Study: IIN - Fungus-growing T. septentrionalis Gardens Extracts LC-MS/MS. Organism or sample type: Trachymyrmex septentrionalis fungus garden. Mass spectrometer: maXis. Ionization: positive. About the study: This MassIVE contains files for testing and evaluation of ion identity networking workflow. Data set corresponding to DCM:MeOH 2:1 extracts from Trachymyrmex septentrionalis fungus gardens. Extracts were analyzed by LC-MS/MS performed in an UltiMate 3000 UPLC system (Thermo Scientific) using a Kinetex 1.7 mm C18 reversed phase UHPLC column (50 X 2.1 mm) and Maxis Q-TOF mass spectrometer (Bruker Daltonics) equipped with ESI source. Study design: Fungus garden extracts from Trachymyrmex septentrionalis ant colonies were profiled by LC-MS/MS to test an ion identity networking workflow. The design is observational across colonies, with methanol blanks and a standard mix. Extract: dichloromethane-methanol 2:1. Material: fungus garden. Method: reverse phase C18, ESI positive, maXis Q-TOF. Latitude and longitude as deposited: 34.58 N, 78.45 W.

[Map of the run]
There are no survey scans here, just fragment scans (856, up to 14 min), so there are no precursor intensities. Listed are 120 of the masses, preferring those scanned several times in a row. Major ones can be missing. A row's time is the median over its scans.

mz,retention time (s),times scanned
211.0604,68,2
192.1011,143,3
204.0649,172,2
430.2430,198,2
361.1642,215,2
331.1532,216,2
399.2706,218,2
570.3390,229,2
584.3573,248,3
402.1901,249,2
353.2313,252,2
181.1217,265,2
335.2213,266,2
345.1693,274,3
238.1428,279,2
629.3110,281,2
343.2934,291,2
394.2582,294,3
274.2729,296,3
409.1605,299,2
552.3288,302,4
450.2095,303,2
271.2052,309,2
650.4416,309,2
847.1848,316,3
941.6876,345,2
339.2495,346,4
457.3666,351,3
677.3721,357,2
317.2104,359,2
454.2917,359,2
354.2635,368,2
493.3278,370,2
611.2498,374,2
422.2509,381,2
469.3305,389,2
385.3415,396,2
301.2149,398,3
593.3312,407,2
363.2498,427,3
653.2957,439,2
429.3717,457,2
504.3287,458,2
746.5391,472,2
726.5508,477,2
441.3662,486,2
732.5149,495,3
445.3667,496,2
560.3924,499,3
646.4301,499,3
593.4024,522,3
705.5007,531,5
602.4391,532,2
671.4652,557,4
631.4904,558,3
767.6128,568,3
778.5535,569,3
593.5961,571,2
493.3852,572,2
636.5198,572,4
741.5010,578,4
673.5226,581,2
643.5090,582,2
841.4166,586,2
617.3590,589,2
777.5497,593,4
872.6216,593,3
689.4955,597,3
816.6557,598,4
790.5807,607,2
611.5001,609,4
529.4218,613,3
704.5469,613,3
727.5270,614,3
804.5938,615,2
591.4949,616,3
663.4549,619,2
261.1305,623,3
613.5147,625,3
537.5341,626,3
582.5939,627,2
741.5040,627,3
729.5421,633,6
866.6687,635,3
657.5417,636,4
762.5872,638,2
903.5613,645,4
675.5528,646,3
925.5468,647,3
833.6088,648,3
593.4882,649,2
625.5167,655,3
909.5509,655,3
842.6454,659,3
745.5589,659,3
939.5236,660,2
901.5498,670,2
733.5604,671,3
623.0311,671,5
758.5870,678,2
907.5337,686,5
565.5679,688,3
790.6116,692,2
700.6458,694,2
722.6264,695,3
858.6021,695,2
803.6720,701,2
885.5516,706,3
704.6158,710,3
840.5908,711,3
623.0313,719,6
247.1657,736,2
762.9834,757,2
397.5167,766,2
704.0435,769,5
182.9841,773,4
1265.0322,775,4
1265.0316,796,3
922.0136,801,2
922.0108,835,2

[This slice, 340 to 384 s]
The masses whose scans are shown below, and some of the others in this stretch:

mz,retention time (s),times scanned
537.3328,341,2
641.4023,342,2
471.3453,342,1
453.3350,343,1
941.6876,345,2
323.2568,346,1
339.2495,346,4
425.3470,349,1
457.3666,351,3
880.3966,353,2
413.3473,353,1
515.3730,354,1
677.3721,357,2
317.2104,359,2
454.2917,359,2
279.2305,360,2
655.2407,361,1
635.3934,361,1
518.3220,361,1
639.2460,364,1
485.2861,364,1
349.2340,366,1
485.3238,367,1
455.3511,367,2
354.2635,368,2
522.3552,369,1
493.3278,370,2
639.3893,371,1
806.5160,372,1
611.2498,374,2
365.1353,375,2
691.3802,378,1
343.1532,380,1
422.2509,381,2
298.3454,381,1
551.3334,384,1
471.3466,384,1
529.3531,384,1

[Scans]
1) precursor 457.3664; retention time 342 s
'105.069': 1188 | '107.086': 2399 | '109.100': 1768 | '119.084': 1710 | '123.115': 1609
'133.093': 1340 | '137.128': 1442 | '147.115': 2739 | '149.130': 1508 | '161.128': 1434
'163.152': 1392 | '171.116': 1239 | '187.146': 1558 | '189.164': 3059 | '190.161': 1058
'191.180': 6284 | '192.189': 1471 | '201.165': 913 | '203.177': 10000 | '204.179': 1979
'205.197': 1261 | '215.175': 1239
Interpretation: The ion is C30H49O3+. Some main peaks are unassigned, so the spectrum may be mixed.

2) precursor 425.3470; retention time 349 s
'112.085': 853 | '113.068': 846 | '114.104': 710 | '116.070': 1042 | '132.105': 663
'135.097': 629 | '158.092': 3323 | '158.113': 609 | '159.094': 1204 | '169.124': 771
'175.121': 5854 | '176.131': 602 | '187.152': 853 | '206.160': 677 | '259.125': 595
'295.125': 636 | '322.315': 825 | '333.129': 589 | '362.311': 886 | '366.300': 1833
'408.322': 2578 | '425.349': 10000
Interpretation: Likely formula C23H44N4O3 ([M+H]+, ion C23H45N4O3+). Class: Carboxylic acids and derivatives.
Peak assignments: 114.104 C5H12N3+; 116.070 C5H10NO2+; 158.092 C6H12N3O2+; 169.124 C10H17O2+; 366.300 C22H40NO3+; 408.322 C23H42N3O3+; 425.349 precursor

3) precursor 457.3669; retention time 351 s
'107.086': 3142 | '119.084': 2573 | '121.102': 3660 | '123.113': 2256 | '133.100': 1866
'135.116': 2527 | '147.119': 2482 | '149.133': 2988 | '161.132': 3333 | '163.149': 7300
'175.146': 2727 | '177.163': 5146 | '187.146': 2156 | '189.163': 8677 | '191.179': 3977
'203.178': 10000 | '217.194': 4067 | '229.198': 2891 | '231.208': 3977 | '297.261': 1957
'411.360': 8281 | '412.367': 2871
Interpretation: Likely formula C30H48O3 ([M+H]+, ion C30H49O3+).
Peak assignments: 107.086 C8H11+; 121.102 C9H13+; 135.116 C10H15+; 149.133 C11H17+; 161.132 C12H17+; 163.149 C12H19+; 177.163 C13H21+; 189.163 C14H21+; 191.179 C14H23+; 203.178 C15H23+; 217.194 C16H25+; 411.360 C29H47O+

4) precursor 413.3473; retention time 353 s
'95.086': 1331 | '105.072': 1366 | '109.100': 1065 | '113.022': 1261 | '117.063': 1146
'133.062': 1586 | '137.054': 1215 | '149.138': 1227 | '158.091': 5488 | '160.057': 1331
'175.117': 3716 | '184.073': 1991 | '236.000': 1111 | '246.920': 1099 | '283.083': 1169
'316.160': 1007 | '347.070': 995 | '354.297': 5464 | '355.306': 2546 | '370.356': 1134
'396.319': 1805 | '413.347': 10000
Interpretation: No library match. No confident formula. Losses from the precursor: NH3 to 396.319. By mass alone: 95.086 C7H11+.

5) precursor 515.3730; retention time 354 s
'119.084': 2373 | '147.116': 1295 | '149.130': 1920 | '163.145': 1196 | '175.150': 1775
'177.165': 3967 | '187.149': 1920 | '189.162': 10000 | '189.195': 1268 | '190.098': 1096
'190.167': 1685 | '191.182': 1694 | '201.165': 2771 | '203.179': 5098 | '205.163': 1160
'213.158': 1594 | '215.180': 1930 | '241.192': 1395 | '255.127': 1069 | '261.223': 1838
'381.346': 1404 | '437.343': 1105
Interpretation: Best ion formula, uncertain: C32H51O5+.
Peak assignments: 147.116 C11H15+; 177.165 C13H21+; 187.149 C14H19+; 189.162 C14H21+; 201.165 C15H21+; 203.179 C15H23+; 215.180 C16H23+; 261.223 C18H29O+; 437.343 C30H45O2+
Candidates for C32H50O5 [M+H]+, with the chance of each: CC(=O)OC1CCC2(C)C(CCC3(C)C2CC=C2C4C(C(=O)O)(CCC(C)C4(C)O)CCC23C)C1(C)C: 13%; 16-Acetylpriverogenin A, CC(=O)OC1CC2(C)C(=CCC3C4(C)CCC(O)C(C)(C)C4CCC32C)C2CC(C)(C)CC(O)C12C=O: 8%; not listed: 79%

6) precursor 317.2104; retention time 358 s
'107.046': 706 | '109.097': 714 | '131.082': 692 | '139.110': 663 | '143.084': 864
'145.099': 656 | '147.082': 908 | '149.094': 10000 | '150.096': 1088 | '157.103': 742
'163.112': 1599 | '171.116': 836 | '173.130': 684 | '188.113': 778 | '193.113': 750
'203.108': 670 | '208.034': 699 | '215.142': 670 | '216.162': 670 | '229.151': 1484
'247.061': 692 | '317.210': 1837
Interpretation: Likely formula C20H28O3 ([M+H]+, ion C20H29O3+). Some main peaks are unassigned, so the spectrum may be mixed.

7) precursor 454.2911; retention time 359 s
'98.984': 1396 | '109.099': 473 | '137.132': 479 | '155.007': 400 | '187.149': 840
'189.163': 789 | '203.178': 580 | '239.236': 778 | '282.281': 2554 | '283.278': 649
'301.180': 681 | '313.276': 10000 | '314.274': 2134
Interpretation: Fragments are those of a lysophosphatidylethanolamine. Mass fits LPE 16:0, C21H44NO7P, as [M+H]+.
Peak assignments: 98.984 H4O4P+; 137.132 C10H17+; 187.149 C14H19+; 189.163 C14H21+; 203.178 C15H23+; 239.236 C16H31O+; 282.281 C18H36NO+; 313.276 C19H37O3+

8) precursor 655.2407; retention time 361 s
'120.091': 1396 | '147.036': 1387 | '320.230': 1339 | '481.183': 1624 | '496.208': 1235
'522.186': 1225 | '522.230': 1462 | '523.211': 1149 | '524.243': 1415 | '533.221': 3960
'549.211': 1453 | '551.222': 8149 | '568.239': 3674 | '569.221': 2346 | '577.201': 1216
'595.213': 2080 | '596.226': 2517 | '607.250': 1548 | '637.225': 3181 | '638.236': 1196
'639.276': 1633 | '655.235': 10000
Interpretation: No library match. No confident formula.

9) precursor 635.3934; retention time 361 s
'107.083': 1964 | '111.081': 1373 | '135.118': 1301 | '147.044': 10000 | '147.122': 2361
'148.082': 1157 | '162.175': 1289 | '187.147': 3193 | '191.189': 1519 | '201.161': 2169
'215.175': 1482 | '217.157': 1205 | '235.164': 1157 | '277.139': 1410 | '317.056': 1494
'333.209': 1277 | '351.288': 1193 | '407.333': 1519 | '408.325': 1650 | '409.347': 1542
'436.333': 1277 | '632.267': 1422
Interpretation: Best ion formula, uncertain: C39H55O7+.
Peak assignments: 111.081 C7H11O+; 135.118 C10H15+; 147.044 C9H7O2+; 187.147 C14H19+; 217.157 C15H21O+; 333.209 C20H29O4+; 351.288 C22H39O3+; 409.347 C29H45O+
Candidates for C39H54O7 [M+H]+, with the chance of each: 3-O-trans-p-coumaroyltormentic acid, CC1CCC2(C(=O)O)CCC3(C)C(=CCC4C5(C)CC(O)C(OC(=O)C=Cc6ccc(O)cc6)C(C)(C)C5CCC43C)C2C1(C)O: 14%; CC1(C)CCC2(C(=O)O)CCC3(C)C(=CCC4C5(C)CC(O)C(O)C(C)(COC(=O)C=Cc6ccc(O)cc6)C5CCC43C)C2C1: 10%; 3-trans-p-Coumaroylrotundic acid, CC1CCC2(C(=O)O)CCC3(C)C(=CCC4C5(C)CCC(OC(=O)C=Cc6ccc(O)cc6)C(C)(CO)C5CCC43C)C2C1(C)O: 10%; 3-O-Coumaroylasiatic acid, CC1CCC2(C(=O)O)CCC3(C)C(=CCC4C5(C)CC(O)C(OC(=O)C=Cc6ccc(O)cc6)C(C)(CO)C5CCC43C)C2C1C: 6%; CC1CCC2(C(=O)O)CCC3(C)C(=CCC4C5(C)CC(O)C(O)C(C)(COC(=O)C=Cc6ccc(O)cc6)C5CCC43C)C2C1C: 6%; not listed: 54%

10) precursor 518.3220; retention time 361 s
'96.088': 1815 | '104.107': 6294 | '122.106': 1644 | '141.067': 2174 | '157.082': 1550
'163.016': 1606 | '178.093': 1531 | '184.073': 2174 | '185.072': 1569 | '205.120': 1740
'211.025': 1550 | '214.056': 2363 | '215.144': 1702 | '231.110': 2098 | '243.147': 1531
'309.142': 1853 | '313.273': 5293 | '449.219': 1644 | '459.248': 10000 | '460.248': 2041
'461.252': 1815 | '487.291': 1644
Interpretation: A weak lead: LPC 16:0, C24H50NO7P, [M+Na]+. A better scan would help confirm this.
Peak assignments: 104.107 C5H14NO+; 157.082 C6H14NaO3+; 215.144 C15H19O+; 309.142 C11H27NaO6P+; 313.273 C19H37O3+; 459.248 C21H41NaO7P+

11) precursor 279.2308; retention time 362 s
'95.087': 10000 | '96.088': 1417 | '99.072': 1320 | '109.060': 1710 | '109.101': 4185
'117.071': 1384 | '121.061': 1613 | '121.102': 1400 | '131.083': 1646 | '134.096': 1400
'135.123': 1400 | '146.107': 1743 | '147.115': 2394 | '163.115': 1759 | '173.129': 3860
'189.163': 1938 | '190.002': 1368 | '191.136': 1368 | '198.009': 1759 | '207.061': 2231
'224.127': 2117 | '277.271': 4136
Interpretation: Best ion formula, uncertain: C18H31O2+. Some main peaks are unassigned, so the spectrum may be mixed.

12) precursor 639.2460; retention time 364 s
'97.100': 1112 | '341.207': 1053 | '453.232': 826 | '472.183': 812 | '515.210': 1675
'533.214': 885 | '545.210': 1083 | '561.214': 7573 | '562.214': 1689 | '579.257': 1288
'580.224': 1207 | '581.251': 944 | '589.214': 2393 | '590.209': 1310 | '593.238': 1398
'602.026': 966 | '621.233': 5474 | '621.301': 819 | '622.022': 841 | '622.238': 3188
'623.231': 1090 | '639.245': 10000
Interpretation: Best ion formula, uncertain: C35H35N4O8+.
Peak assignments: 97.100 C7H13+; 453.232 C33H29N2+; 545.210 C34H29N2O5+; 561.214 C33H29N4O5+; 593.238 C34H33N4O6+; 621.233 C35H33N4O7+; 639.245 precursor
Candidates for C35H34N4O8 [M+H]+, with the chance of each: C=Cc1c(C)c2cc3nc(c4c5[nH]c(cc6nc(cc1[nH]2)C(C)(O)C6(O)CC)c(C)c5C(=O)C4(O)C(=O)OC)C(C=CC(=O)O)=C3C (in silico): 10%; CCC1=C(C)c2cc3[nH]c(cc4nc(c5c6[nH]c(cc1n2)c(C)c6C(=O)C5(O)C(=O)OC)C(C=CC(=O)O)=C4C)c(C)c3C(O)CO (in silico): 5%; not listed: 85%

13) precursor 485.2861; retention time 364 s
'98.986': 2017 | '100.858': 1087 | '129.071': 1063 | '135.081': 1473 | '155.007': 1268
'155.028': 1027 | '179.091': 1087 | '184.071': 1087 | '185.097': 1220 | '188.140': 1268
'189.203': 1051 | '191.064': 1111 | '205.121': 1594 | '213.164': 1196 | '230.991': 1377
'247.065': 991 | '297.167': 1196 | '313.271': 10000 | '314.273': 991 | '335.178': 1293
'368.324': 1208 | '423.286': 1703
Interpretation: A weak lead: LPG 16:0, C22H45O9P, [M+H]+.
Peak assignments: 135.081 C9H11O+; 179.091 C7H15O5+; 185.097 C13H13O+; 205.121 C13H17O2+; 213.164 C16H21+; 313.271 C19H37O3+; 423.286 C21H44O6P+

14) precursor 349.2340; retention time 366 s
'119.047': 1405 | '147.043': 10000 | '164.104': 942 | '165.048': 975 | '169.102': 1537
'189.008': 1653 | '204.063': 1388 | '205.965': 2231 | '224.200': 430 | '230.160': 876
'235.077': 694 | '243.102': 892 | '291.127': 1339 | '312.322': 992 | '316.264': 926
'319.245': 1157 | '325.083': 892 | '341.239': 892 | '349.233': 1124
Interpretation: Best ion formula, uncertain: C21H33O4+. A better scan would help confirm this.
Peak assignments: 147.043 C9H7O2+; 169.102 C13H13+

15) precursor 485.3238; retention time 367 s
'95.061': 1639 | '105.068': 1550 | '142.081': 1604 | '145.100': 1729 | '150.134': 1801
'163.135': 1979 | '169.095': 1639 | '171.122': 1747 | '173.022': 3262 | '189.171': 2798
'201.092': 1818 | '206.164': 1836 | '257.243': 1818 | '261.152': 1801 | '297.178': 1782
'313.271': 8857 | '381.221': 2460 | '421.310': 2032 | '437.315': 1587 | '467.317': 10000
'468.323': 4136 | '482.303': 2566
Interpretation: Best ion formula, uncertain: C30H45O5+.

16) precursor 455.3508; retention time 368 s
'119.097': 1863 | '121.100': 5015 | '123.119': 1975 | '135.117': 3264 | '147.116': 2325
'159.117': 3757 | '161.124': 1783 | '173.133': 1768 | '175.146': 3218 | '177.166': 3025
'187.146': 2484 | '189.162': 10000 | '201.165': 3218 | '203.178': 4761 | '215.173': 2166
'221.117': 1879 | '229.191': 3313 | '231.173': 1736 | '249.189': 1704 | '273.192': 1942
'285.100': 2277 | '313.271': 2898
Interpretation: The ion is C30H47O3+. Some main peaks are unassigned, so the spectrum may be mixed.

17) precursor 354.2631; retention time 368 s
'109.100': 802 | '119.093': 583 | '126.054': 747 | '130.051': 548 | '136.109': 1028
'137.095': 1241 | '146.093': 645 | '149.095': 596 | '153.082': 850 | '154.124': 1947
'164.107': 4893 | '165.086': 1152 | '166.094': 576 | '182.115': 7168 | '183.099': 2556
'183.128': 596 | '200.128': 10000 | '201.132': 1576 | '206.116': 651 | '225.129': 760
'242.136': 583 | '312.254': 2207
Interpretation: Likely formula C20H35NO4 ([M+H]+, ion C20H36NO4+).
Peak assignments: 109.100 C8H13+; 126.054 C6H8NO2+; 130.051 C5H8NO3+; 137.095 C9H13O+; 149.095 C10H13O+; 154.124 C9H16NO+; 164.107 C10H14NO+; 200.128 C10H18NO3+; 242.136 C12H20NO4+; 312.254 C18H34NO3+

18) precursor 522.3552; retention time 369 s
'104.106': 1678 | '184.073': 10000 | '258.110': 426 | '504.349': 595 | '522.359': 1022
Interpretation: Fragments are those of a lysophosphatidylcholine. Mass fits LPC 18:1, C26H52NO7P, as [M+H]+.
Peak assignments: 104.106 C5H14NO+; 184.073 C5H15NO4P+; 522.359 precursor

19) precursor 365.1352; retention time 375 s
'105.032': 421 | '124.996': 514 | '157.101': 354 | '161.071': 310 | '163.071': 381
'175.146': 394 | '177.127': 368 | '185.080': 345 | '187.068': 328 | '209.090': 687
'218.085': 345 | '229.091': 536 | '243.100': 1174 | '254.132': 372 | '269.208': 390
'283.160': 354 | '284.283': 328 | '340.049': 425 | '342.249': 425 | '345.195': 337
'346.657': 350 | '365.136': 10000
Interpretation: Best ion formula, uncertain: C20H22NaO5+. This ion alone may not settle the call.

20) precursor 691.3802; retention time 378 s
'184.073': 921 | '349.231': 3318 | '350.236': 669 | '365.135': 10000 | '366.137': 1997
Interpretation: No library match. Candidate ion formulas, none certain: C34H60O12P+ 0.09.

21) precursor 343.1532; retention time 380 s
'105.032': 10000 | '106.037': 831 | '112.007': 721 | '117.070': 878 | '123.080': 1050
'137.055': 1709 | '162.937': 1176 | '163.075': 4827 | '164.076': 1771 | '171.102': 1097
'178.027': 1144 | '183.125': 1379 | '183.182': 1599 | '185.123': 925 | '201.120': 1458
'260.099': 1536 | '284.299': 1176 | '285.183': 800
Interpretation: The ion is C20H23O5+. Some main peaks are unassigned, so the spectrum may be mixed.

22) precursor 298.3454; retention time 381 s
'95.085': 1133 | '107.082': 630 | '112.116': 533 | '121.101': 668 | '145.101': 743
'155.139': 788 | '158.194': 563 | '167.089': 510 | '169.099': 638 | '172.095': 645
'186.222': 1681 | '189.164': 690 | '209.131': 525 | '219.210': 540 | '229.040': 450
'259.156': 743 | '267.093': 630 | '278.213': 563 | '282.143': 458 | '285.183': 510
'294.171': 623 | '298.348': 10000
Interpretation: Best ion formula, uncertain: C20H44N+.

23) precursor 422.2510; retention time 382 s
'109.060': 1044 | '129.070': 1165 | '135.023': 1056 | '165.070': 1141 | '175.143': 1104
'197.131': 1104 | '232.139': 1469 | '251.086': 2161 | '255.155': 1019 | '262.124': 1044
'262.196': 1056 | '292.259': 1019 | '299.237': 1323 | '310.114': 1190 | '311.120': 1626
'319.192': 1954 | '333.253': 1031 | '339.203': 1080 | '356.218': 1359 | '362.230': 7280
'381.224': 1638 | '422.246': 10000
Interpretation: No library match. No confident formula. Losses from the precursor: C2H4O2 to 362.230. By mass alone: 129.070 C10H9+.

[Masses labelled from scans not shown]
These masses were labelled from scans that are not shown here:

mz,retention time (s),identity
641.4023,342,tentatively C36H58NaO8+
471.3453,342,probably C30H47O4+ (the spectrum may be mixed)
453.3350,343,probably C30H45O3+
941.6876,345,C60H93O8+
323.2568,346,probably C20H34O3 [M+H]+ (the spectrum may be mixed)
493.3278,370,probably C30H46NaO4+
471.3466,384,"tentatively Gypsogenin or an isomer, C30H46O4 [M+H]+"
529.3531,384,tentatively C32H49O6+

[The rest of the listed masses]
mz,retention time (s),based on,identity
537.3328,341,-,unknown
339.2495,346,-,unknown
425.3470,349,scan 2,probably C23H44N4O3 [M+H]+
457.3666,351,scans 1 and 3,probably C30H48O3 [M+H]+
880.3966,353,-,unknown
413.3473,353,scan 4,unknown
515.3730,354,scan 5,tentatively C32H51O5+
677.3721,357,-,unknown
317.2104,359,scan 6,probably C20H28O3 [M+H]+ (the spectrum may be mixed)
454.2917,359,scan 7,"LPE 16:0, C21H44NO7P [M+H]+"
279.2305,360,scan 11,tentatively C18H31O2+ (the spectrum may be mixed)
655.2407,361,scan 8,unknown
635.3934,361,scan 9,tentatively C39H55O7+
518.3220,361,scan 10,"tentatively LPC 16:0, C24H50NO7P [M+Na]+"
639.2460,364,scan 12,tentatively C35H35N4O8+
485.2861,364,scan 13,"tentatively LPG 16:0, C22H45O9P [M+H]+"
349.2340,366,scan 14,tentatively C21H33O4+
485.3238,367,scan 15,tentatively C30H45O5+
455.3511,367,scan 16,probably C30H47O3+ (the spectrum may be mixed)
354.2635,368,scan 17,probably C20H35NO4 [M+H]+
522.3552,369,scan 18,"LPC 18:1, C26H52NO7P [M+H]+"
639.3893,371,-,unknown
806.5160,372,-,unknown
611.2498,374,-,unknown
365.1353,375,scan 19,tentatively C20H22NaO5+
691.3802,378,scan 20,unknown
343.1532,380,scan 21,probably C20H23O5+ (the spectrum may be mixed)
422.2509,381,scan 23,unknown
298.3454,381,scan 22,tentatively C20H44N+
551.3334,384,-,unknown